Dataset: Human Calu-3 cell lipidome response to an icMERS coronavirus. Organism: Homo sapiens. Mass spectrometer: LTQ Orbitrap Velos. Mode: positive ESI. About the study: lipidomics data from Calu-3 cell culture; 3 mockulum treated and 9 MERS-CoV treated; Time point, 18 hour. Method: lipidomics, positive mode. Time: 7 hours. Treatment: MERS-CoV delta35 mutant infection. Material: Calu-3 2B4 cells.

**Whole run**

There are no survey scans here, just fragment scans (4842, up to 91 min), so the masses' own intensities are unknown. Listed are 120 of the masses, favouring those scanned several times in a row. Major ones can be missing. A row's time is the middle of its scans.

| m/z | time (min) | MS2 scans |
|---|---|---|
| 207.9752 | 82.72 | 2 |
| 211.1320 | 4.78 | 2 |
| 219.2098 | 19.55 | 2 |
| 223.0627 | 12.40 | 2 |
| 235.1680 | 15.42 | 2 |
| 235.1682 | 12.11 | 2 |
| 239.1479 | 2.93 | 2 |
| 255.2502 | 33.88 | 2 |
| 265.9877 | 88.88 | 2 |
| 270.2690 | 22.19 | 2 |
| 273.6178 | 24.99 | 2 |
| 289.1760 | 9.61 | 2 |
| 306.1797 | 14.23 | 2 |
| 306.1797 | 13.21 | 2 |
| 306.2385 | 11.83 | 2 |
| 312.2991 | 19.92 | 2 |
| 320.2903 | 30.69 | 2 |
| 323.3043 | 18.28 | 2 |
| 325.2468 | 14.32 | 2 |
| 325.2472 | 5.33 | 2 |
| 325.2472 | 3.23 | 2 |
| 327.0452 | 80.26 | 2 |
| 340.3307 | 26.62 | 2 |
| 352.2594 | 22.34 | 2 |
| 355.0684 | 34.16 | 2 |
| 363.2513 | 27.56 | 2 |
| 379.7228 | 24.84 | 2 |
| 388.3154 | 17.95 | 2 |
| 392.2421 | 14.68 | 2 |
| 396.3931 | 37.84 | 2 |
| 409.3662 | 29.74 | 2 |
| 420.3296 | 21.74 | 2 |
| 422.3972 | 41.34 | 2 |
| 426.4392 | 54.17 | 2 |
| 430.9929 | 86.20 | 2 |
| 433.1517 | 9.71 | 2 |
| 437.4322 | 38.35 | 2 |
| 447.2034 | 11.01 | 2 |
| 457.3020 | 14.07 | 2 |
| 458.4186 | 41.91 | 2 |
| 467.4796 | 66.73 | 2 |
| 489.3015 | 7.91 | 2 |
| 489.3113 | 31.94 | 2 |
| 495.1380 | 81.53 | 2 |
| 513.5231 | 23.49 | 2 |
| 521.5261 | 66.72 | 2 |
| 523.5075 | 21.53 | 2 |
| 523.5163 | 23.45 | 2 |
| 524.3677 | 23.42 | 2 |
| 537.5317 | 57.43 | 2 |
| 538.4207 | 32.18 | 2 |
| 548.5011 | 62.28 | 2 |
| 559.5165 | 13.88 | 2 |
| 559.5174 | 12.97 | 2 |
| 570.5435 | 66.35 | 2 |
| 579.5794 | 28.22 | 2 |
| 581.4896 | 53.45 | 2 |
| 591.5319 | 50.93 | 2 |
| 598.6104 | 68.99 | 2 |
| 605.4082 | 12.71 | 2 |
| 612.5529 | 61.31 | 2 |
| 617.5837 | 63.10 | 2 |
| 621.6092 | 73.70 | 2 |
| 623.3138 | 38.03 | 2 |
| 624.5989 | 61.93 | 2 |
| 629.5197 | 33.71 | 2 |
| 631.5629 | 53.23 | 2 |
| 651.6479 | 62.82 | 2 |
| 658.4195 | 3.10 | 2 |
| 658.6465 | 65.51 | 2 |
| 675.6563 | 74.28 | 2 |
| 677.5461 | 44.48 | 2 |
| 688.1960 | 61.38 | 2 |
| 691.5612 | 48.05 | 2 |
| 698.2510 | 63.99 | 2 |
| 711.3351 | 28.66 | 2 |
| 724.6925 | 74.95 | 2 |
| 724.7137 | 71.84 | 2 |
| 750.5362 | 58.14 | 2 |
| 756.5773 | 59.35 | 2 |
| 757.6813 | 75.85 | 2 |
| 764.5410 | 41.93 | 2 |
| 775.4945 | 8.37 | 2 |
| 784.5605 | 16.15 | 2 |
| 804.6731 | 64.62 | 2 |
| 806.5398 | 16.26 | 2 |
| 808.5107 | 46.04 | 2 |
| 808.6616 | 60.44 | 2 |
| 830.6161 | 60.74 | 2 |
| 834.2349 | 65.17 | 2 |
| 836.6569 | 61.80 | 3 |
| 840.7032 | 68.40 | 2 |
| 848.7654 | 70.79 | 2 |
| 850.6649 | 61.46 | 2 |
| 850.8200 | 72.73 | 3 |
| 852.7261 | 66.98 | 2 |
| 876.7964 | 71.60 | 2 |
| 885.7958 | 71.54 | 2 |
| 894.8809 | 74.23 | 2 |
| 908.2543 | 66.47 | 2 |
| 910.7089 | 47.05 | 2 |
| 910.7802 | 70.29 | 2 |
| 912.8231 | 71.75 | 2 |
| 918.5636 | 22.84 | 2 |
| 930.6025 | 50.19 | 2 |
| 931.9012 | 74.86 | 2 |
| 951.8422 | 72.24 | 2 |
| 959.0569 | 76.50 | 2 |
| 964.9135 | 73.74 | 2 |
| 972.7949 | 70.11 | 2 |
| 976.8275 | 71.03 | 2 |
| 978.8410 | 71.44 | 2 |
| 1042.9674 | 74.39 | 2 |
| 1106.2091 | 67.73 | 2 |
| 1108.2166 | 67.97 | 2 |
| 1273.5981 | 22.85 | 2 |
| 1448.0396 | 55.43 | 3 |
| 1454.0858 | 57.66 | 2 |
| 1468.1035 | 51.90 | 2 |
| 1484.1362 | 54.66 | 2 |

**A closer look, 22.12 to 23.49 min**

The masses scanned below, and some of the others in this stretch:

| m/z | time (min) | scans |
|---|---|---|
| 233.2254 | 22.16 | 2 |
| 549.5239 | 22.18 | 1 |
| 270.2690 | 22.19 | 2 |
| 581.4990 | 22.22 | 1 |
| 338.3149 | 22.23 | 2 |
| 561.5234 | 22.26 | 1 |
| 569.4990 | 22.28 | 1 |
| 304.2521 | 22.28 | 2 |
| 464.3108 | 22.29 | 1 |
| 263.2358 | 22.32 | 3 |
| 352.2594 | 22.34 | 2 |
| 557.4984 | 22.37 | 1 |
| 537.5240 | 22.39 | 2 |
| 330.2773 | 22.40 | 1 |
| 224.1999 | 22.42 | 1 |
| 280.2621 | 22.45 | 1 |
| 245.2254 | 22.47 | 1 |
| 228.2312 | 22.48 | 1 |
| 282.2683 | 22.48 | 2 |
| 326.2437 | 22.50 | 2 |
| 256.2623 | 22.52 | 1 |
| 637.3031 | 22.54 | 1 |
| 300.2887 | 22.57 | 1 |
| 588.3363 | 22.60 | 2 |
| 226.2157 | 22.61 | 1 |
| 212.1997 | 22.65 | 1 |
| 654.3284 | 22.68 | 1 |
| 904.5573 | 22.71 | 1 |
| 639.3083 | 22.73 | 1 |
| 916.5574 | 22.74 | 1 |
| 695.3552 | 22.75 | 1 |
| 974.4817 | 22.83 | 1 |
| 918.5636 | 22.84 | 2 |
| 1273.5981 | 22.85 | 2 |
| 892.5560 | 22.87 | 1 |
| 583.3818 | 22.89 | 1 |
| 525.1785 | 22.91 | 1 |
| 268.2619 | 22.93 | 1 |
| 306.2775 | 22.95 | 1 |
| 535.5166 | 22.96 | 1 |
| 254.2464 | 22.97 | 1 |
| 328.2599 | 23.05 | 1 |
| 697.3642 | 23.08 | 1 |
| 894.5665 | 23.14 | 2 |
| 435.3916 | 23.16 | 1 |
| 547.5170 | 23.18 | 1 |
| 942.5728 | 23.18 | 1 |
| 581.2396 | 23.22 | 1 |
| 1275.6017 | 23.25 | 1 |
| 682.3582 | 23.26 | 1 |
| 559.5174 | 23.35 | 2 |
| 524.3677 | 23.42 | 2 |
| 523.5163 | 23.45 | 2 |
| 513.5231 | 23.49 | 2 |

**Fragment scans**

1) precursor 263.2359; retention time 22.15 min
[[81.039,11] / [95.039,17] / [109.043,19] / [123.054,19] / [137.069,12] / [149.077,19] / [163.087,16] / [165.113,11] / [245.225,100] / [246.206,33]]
Best ion formula, uncertain: C18H31O+. A better scan would help confirm this. Much of the strong signal is not assigned to this ion.

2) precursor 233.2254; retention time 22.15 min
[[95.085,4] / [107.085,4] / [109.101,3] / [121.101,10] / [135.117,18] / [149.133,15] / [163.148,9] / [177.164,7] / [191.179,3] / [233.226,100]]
Composition C17H29+; not identified further.
Annotated peaks: m/z 95.085 C7H11+ loss of C10H18; m/z 107.085 C8H11+ loss of C9H18; m/z 109.101 C8H13+ loss of C9H16; m/z 121.101 C9H13+ loss of C8H16; m/z 135.117 C10H15+ loss of C7H14; m/z 149.133 C11H17+ loss of C6H12; m/z 163.148 C12H19+ loss of C5H10; m/z 177.164 C13H21+ loss of C4H8; m/z 191.179 C14H23+ loss of C3H6; m/z 233.226 C17H29+ precursor

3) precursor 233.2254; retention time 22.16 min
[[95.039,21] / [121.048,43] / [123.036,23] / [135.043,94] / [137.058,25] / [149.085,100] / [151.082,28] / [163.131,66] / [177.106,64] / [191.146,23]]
Composition C17H29+; not identified further. A better scan would help confirm this. Much of the strong signal is not assigned to this ion.

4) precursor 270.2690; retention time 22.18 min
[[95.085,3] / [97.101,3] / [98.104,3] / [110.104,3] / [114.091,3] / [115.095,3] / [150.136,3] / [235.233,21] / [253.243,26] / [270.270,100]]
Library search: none. No confident formula. Losses from the precursor: NH3 to 253.243, H2O + NH3 to 235.233.

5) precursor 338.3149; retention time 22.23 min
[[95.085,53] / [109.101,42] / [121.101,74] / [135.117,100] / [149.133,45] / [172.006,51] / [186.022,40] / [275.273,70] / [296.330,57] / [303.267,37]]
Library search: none. Formula candidates: C20H40N3O+, score 0.30. Small ions: 135.117 C10H15+, 121.101 C9H13+, 109.101 C8H13+, 95.085 C7H11+.

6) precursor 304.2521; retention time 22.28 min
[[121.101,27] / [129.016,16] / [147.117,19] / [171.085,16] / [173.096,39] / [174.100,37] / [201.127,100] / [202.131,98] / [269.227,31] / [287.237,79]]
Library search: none. No confident formula.

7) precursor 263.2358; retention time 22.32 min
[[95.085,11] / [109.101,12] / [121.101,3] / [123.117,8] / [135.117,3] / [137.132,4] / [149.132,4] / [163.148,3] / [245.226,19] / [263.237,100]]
Likely the lipid FA 18:2 (C18H32O2, [M+H-H2O]+).
Annotated peaks: m/z 95.085 C7H11+ loss of C11H20O; m/z 109.101 C8H13+ loss of C10H18O; m/z 121.101 C9H13+ loss of C9H18O; m/z 123.117 C9H15+ loss of C9H16O; m/z 135.117 C10H15+ loss of C8H16O; m/z 137.132 C10H17+ loss of C8H14O; m/z 149.132 C11H17+ loss of C7H14O; m/z 163.148 C12H19+ loss of C6H12O; m/z 245.226 C18H29+ loss of H2O; m/z 263.237 C18H31O+ precursor

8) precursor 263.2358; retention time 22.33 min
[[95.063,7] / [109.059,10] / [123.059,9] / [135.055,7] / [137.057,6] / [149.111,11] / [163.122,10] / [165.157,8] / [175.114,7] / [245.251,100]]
Composition C18H31O+; not identified further. A better scan would help confirm this. Much of the strong signal is not assigned to this ion.

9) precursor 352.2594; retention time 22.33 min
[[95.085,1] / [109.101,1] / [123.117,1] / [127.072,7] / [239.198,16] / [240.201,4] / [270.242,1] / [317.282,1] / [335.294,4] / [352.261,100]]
Best ion formula, uncertain: C22H35NNaO+. This ion alone may not settle the call.

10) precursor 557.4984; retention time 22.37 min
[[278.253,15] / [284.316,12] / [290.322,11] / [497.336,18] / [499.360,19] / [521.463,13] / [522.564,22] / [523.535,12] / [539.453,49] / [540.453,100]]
Best ion formula, uncertain: C34H66N2NaO2+. This ion alone may not settle the call. Much of the strong signal is not assigned to this ion.

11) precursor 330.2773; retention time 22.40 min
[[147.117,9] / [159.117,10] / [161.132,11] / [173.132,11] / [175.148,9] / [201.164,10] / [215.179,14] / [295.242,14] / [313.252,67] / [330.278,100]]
Composition C22H36NO+; not identified further.
Annotated peaks: m/z 147.117 C11H15+ loss of C11H21NO; m/z 159.117 C12H15+ loss of C10H21NO; m/z 161.132 C12H17+ loss of C10H19NO; m/z 173.132 C13H17+ loss of C9H19NO; m/z 175.148 C13H19+ loss of C9H17NO; m/z 201.164 C15H21+ loss of C7H15NO; m/z 215.179 C16H23+ loss of C6H13NO; m/z 295.242 C22H31+ loss of H2O + NH3; m/z 313.252 C22H33O+ loss of NH3; m/z 330.278 C22H36NO+ precursor

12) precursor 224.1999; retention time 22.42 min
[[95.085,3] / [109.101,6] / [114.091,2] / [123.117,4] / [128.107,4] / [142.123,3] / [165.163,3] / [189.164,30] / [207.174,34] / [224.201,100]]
Tentatively the lipid FA 14:2 amide (C14H25NO, [M+H]+).
Annotated peaks: m/z 95.085 C7H11+ loss of C7H15NO; m/z 109.101 C8H13+ loss of C6H13NO; m/z 114.091 C6H12NO+ loss of C8H14; m/z 123.117 C9H15+ loss of C5H11NO; m/z 128.107 C7H14NO+ loss of C7H12; m/z 142.123 C8H16NO+ loss of C6H10; m/z 165.163 C12H21+ loss of C2H5NO; m/z 189.164 C14H21+ loss of H2O + NH3; m/z 207.174 C14H23O+ loss of NH3; m/z 224.201 C14H26NO+ precursor

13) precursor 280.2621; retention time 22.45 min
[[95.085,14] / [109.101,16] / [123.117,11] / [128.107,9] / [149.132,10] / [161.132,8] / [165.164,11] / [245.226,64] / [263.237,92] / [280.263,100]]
Composition C18H34NO+; not identified further.
Annotated peaks: m/z 95.085 C7H11+ loss of C11H23NO; m/z 109.101 C8H13+ loss of C10H21NO; m/z 123.117 C9H15+ loss of C9H19NO; m/z 128.107 C7H14NO+ loss of C11H20; m/z 149.132 C11H17+ loss of C7H17NO; m/z 165.164 C12H21+ loss of C6H13NO; m/z 245.226 C18H29+ loss of H2O + NH3; m/z 263.237 C18H31O+ loss of NH3; m/z 280.263 C18H34NO+ precursor

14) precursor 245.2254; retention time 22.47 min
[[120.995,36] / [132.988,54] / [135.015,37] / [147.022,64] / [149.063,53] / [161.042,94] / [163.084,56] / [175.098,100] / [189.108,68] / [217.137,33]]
Composition C18H29+; not identified further. Possibly formed in the source. Much of the strong signal is not assigned to this ion.

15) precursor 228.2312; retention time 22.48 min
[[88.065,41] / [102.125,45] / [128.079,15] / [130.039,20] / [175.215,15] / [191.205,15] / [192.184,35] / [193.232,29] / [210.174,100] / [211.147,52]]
Best ion formula, uncertain: C14H30NO+. Much of the strong signal is not assigned to this ion.

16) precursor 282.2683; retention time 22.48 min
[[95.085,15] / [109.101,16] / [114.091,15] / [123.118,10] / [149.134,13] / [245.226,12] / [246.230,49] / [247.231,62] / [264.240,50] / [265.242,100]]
Best ion formula, uncertain: C18H34NO+. What was isolated is the M+2 isotope of that ion.

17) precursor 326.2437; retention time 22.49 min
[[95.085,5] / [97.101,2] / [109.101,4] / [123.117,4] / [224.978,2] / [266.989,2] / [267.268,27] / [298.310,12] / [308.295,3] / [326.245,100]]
Best ion formula, uncertain: C20H33NNaO+. This ion alone may not settle the call.

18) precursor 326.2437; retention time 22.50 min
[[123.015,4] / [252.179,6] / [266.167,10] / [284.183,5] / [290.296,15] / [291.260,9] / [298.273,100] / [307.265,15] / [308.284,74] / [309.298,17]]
Best ion formula, uncertain: C20H33NNaO+. This ion alone may not settle the call. Much of the strong signal is not assigned to this ion.

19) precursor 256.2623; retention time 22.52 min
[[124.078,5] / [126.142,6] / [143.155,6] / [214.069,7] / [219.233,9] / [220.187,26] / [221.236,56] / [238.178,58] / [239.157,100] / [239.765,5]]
Best ion formula, uncertain: C16H34NO+. A better scan would help confirm this. Much of the strong signal is not assigned to this ion.

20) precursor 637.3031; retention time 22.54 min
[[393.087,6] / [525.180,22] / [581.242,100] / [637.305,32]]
Best formula C29H48O15 as [M+H]+; not identified further.
Annotated peaks: m/z 393.087 C11H21O15+; m/z 525.180 C21H33O15+ loss of C8H16; m/z 581.242 C25H41O15+ loss of C4H8; m/z 637.305 C29H49O15+ precursor

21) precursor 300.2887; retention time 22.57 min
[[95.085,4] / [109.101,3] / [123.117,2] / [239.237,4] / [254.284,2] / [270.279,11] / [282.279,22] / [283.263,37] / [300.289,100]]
Likely Palmitoylethanolamide, CCCCCCCCCCCCCCCC(=O)NCCO or a close isomer (C18H37NO2, [M+H]+).
Annotated peaks: m/z 95.085 C7H11+; m/z 109.101 C8H13+; m/z 123.117 C9H15+; m/z 239.237 C16H31O+ loss of C2H7NO; m/z 254.284 C17H36N+ loss of CH2O2; m/z 270.279 C17H36NO+ loss of CH2O; m/z 282.279 C18H36NO+ loss of H2O; m/z 283.263 C18H35O2+ loss of NH3; m/z 300.289 C18H38NO2+ precursor

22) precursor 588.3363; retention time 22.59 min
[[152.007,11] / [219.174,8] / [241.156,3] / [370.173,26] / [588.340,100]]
[M+Na]+ of C33H47N3O5, probably CC(C)(C)c1cc(Cn2c(=O)[nH]c(=O)n(Cc3cc(C(C)(C)C)c(O)c(C(C)(C)C)c3)c2=O)cc(C(C)(C)C)c1O. Class: Benzene and substituted derivatives.
Annotated peaks: m/z 152.007 C3H3N3NaO3+; m/z 219.174 C15H23O+ (*Cc1cc(C(C)(C)C)c(O)c(C(C)(C)C)c1); m/z 241.156 C15H22NaO+; m/z 370.173 C18H25N3NaO4+; m/z 588.340 C33H47N3NaO5+ precursor
Structure candidates for C33H47N3O5 [M+Na]+, most likely first: CC(C)(C)c1cc(Cn2c(=O)[nH]c(=O)n(Cc3cc(C(C)(C)C)c(O)c(C(C)(C)C)c3)c2=O)cc(C(C)(C)C)c1O, p=0.75; none of these, p=0.25

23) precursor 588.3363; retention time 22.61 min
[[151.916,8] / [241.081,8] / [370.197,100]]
[M+Na]+ of C33H47N3O5, probably CC(C)(C)c1cc(Cn2c(=O)[nH]c(=O)n(Cc3cc(C(C)(C)C)c(O)c(C(C)(C)C)c3)c2=O)cc(C(C)(C)C)c1O. A better scan would help confirm this.
Annotated peaks: m/z 241.081 C10H13N2O5+; m/z 370.197 C20H29NNaO4+
Structure candidates for C33H47N3O5 [M+Na]+, most likely first: CC(C)(C)c1cc(Cn2c(=O)[nH]c(=O)n(Cc3cc(C(C)(C)C)c(O)c(C(C)(C)C)c3)c2=O)cc(C(C)(C)C)c1O, p=0.71; none of these, p=0.29

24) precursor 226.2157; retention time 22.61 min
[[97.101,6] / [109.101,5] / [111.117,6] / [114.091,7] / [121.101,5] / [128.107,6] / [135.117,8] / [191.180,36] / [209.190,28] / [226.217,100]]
Composition C14H28NO+; not identified further.
Annotated peaks: m/z 97.101 C7H13+ loss of C7H15NO; m/z 109.101 C8H13+ loss of C6H15NO; m/z 111.117 C8H15+ loss of C6H13NO; m/z 114.091 C6H12NO+ loss of C8H16; m/z 121.101 C9H13+; m/z 128.107 C7H14NO+ loss of C7H14; m/z 191.180 C14H23+ loss of H2O + NH3; m/z 209.190 C14H25O+ loss of NH3; m/z 226.217 C14H28NO+ precursor

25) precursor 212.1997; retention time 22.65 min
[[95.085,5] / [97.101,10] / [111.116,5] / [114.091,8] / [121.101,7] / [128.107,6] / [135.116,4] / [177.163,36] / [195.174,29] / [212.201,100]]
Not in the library, but it fragments like delta-Tridecalactone (CCCCCCCCC1CCCC(=O)O1) offset by -0.9840 = +HN -O. Likely C13H25NO, observed as [M+H]+. Most simply O replaced by NH (such as acid to amide), position undetermined. The link is tentative.
Annotated peaks: m/z 95.085 C7H11+ loss of C6H15NO; m/z 97.101 C7H13+ loss of C6H13NO; m/z 111.116 C8H15+ loss of C5H11NO; m/z 114.091 C6H12NO+ loss of C7H14; m/z 128.107 C7H14NO+ loss of C6H12; m/z 135.116 C10H15+; m/z 177.163 C13H21+ loss of H2O + NH3; m/z 195.174 C13H23O+ loss of NH3; m/z 212.201 C13H26NO+ precursor

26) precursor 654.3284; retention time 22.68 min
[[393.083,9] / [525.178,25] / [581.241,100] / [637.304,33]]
Best ion formula, uncertain: C33H54NO8P2+.
Annotated peaks: m/z 525.178 C25H35O8P2+ loss of C8H19N; m/z 581.241 C29H43O8P2+ loss of C4H11N; m/z 637.304 C33H51O8P2+ loss of NH3
Structure candidates for C33H50O8P2 [M+NH4]+, most likely first: CC(C)(C)c1ccc(OP2(=O)OCC3(CO2)COP(=O)(Oc2ccc(C(C)(C)C)cc2C(C)(C)C)OC3)c(C(C)(C)C)c1, p=0.33; none of these, p=0.67

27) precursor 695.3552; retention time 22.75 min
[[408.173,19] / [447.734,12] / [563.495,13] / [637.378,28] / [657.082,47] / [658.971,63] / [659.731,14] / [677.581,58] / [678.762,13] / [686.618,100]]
Best ion formula, uncertain: C35H57N2O8P2+. This ion alone may not settle the call. Much of the strong signal is not assigned to this ion.

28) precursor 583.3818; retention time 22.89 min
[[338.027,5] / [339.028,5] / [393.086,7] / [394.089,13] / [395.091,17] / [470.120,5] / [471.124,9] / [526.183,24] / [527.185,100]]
Best ion formula, uncertain: C33H51N4O5+. This ion alone may not settle the call.

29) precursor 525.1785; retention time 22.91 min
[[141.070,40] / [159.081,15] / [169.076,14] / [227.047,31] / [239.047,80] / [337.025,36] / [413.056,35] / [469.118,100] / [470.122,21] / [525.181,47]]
Likely formula C25H34O8P2 ([M+H]+, ion C25H35O8P2+).
Annotated peaks: m/z 141.070 C11H9+; m/z 159.081 C11H11O+; m/z 227.047 C10H12O4P+; m/z 239.047 C11H12O4P+; m/z 337.025 C11H15O8P2+ loss of C14H20; m/z 413.056 C17H19O8P2+ loss of C8H16; m/z 469.118 C21H27O8P2+ loss of C4H8; m/z 525.181 C25H35O8P2+ precursor
Structure candidates for C25H34O8P2 [M+H]+, most likely first: CC(C)(C)c1ccc(OP2(=O)OCC3(CO2)COP(=O)(Oc2ccc(C(C)(C)C)cc2)OC3)cc1 (in silico), p=0.12; CC(C)(C)c1ccccc1OP1(=O)OCC2(CO1)COP(=O)(Oc1ccccc1C(C)(C)C)OC2 (in silico), p=0.05; none of these, p=0.83

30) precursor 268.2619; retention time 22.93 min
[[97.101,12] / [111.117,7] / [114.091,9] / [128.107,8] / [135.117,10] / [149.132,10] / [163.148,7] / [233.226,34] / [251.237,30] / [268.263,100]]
Likely the lipid FA 17:1 amide (C17H33NO, [M+H]+).
Annotated peaks: m/z 97.101 C7H13+ loss of C10H21NO; m/z 111.117 C8H15+ loss of C9H19NO; m/z 114.091 C6H12NO+ loss of C11H22; m/z 128.107 C7H14NO+ loss of C10H20; m/z 135.117 C10H15+; m/z 233.226 C17H29+ loss of H2O + NH3; m/z 251.237 C17H31O+ loss of NH3; m/z 268.263 C17H34NO+ precursor

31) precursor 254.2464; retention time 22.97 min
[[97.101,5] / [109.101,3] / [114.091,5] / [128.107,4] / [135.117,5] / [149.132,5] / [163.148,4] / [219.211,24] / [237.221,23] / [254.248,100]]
Likely formula C16H31NO ([M+H]+, ion C16H32NO+).
Annotated peaks: m/z 97.101 C7H13+ loss of C9H19NO; m/z 109.101 C8H13+ loss of C8H19NO; m/z 114.091 C6H12NO+ loss of C10H20; m/z 128.107 C7H14NO+ loss of C9H18; m/z 135.117 C10H15+; m/z 219.211 C16H27+ loss of H2O + NH3; m/z 237.221 C16H29O+ loss of NH3; m/z 254.248 C16H32NO+ precursor

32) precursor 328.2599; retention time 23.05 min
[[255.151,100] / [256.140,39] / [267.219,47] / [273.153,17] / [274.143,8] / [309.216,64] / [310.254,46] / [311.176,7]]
Composition C20H35NNaO+; not identified further. This ion alone may not settle the call. Much of the strong signal is not assigned to this ion.

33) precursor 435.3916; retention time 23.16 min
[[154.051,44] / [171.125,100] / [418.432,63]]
Best ion formula, uncertain: C27H51N2O2+. A better scan would help confirm this.

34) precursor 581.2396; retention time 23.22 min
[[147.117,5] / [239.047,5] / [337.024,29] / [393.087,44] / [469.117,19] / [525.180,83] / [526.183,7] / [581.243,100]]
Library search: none. No confident formula. Losses from the precursor: C4H8 to 525.180. Small ions: 147.117 C11H15+.

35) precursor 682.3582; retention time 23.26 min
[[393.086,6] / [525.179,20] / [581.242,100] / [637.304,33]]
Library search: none. Formula candidates: C35H56NO10S+, score 0.60. If C35H56NO10S+: fragments: 637.304 C33H49O10S+, 581.242 C29H41O10S+, 525.179 C25H33O10S+, 393.086 C15H21O10S+. Losses from the precursor: C2H7N to 637.304.

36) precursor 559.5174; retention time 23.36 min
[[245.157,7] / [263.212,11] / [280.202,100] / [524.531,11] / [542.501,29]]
Composition C36H67N2O2+; not identified further. A better scan would help confirm this. Much of the strong signal is not assigned to this ion.

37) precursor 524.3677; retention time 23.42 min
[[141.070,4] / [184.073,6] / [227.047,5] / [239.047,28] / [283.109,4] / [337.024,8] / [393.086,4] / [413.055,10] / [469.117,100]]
Composition C26H55NO7P+; not identified further. Much of the strong signal is not assigned to this ion.

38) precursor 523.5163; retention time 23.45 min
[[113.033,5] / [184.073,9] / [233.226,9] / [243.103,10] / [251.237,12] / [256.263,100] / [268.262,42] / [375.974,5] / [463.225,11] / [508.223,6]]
[M+H]+ of C33H66N2O2; a weak lead is N-[(hexadecanoylamino)methyl]hexadecanamide, CCCCCCCCCCCCCCCC(=O)NCNC(=O)CCCCCCCCCCCCCCC or something close to it. A better scan would help confirm this.
Annotated peaks: m/z 233.226 C17H29+; m/z 251.237 C17H31O+; m/z 256.263 C16H34NO+; m/z 268.262 C17H34NO+

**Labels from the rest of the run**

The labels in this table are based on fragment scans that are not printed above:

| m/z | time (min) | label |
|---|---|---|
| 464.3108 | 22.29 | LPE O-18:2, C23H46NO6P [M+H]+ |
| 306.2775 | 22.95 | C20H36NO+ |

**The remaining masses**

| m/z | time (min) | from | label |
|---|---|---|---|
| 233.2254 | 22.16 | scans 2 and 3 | C17H29+ |
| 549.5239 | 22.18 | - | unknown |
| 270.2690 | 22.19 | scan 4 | unknown |
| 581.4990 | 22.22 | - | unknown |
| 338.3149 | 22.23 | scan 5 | unknown |
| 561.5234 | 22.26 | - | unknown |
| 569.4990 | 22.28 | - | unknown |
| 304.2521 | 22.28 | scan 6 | unknown |
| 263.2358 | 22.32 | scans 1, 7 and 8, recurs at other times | likely FA 18:2, C18H32O2 [M+H-H2O]+ (perhaps background, or a peak's tail) |
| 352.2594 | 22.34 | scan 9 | tentatively C22H35NNaO+ |
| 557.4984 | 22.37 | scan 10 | tentatively C34H66N2NaO2+ (the spectrum may be mixed) |
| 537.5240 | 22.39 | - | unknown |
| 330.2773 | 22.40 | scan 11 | C22H36NO+ |
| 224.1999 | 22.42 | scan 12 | tentatively FA 14:2 amide, C14H25NO [M+H]+ |
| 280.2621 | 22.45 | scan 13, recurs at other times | C18H34NO+ (perhaps background, or a peak's tail) |
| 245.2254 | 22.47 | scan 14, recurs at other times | probably C18H29+ (the spectrum may be mixed) (perhaps background, or a peak's tail) |
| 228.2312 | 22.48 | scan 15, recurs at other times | tentatively C14H30NO+ (the spectrum may be mixed) (perhaps background, or a peak's tail) |
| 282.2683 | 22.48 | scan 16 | perhaps an isotope peak of C18H34NO+ |
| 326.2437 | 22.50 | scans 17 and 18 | tentatively C20H33NNaO+ |
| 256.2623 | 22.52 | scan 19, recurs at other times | tentatively C16H34NO+ (the spectrum may be mixed) (perhaps background, or a peak's tail) |
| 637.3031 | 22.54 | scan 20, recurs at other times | probably C29H48O15 [M+H]+ (perhaps background, or a peak's tail) |
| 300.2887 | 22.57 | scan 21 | likely Palmitoylethanolamide or an isomer, C18H37NO2 [M+H]+ |
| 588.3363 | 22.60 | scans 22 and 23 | likely CC(C)(C)c1cc(Cn2c(=O)[nH]c(=O)n(Cc3cc(C(C)(C)C)c(O)c(C(C)(C)C)c3)c2=O)cc(C(C)(C)C)c1O, C33H47N3O5 [M+Na]+, usually a lab contaminant |
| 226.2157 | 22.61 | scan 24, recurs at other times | C14H28NO+ (perhaps background, or a peak's tail) |
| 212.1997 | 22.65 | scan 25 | probably C13H25NO [M+H]+ |
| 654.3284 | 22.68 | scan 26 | tentatively C33H54NO8P2+ |
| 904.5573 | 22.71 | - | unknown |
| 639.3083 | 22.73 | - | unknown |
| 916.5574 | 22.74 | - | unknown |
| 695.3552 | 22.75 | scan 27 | tentatively C35H57N2O8P2+ (the spectrum may be mixed) |
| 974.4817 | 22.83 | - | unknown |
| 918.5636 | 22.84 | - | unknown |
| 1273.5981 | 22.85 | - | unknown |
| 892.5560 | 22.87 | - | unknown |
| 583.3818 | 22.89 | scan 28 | tentatively C33H51N4O5+ |
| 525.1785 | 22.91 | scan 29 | probably C25H34O8P2 [M+H]+ |
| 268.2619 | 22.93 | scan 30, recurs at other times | likely FA 17:1 amide, C17H33NO [M+H]+, usually a lab contaminant (perhaps background, or a peak's tail) |
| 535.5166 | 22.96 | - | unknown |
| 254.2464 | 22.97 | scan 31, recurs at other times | probably C16H31NO [M+H]+ (perhaps background, or a peak's tail) |
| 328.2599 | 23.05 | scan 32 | probably C20H35NNaO+ (the spectrum may be mixed) |
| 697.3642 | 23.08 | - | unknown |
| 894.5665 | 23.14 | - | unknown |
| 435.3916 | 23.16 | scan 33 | tentatively C27H51N2O2+ |
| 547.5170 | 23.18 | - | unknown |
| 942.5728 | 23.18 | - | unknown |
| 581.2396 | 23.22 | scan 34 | unknown |
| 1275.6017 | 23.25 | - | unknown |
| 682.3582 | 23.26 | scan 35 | unknown |
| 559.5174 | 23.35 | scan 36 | probably C36H67N2O2+ (the spectrum may be mixed) |
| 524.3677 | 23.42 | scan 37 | probably C26H55NO7P+ (the spectrum may be mixed) |
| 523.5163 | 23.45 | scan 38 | tentatively N-[(hexadecanoylamino)methyl]hexadecanamide or an isomer, C33H66N2O2 [M+H]+, usually a lab contaminant |
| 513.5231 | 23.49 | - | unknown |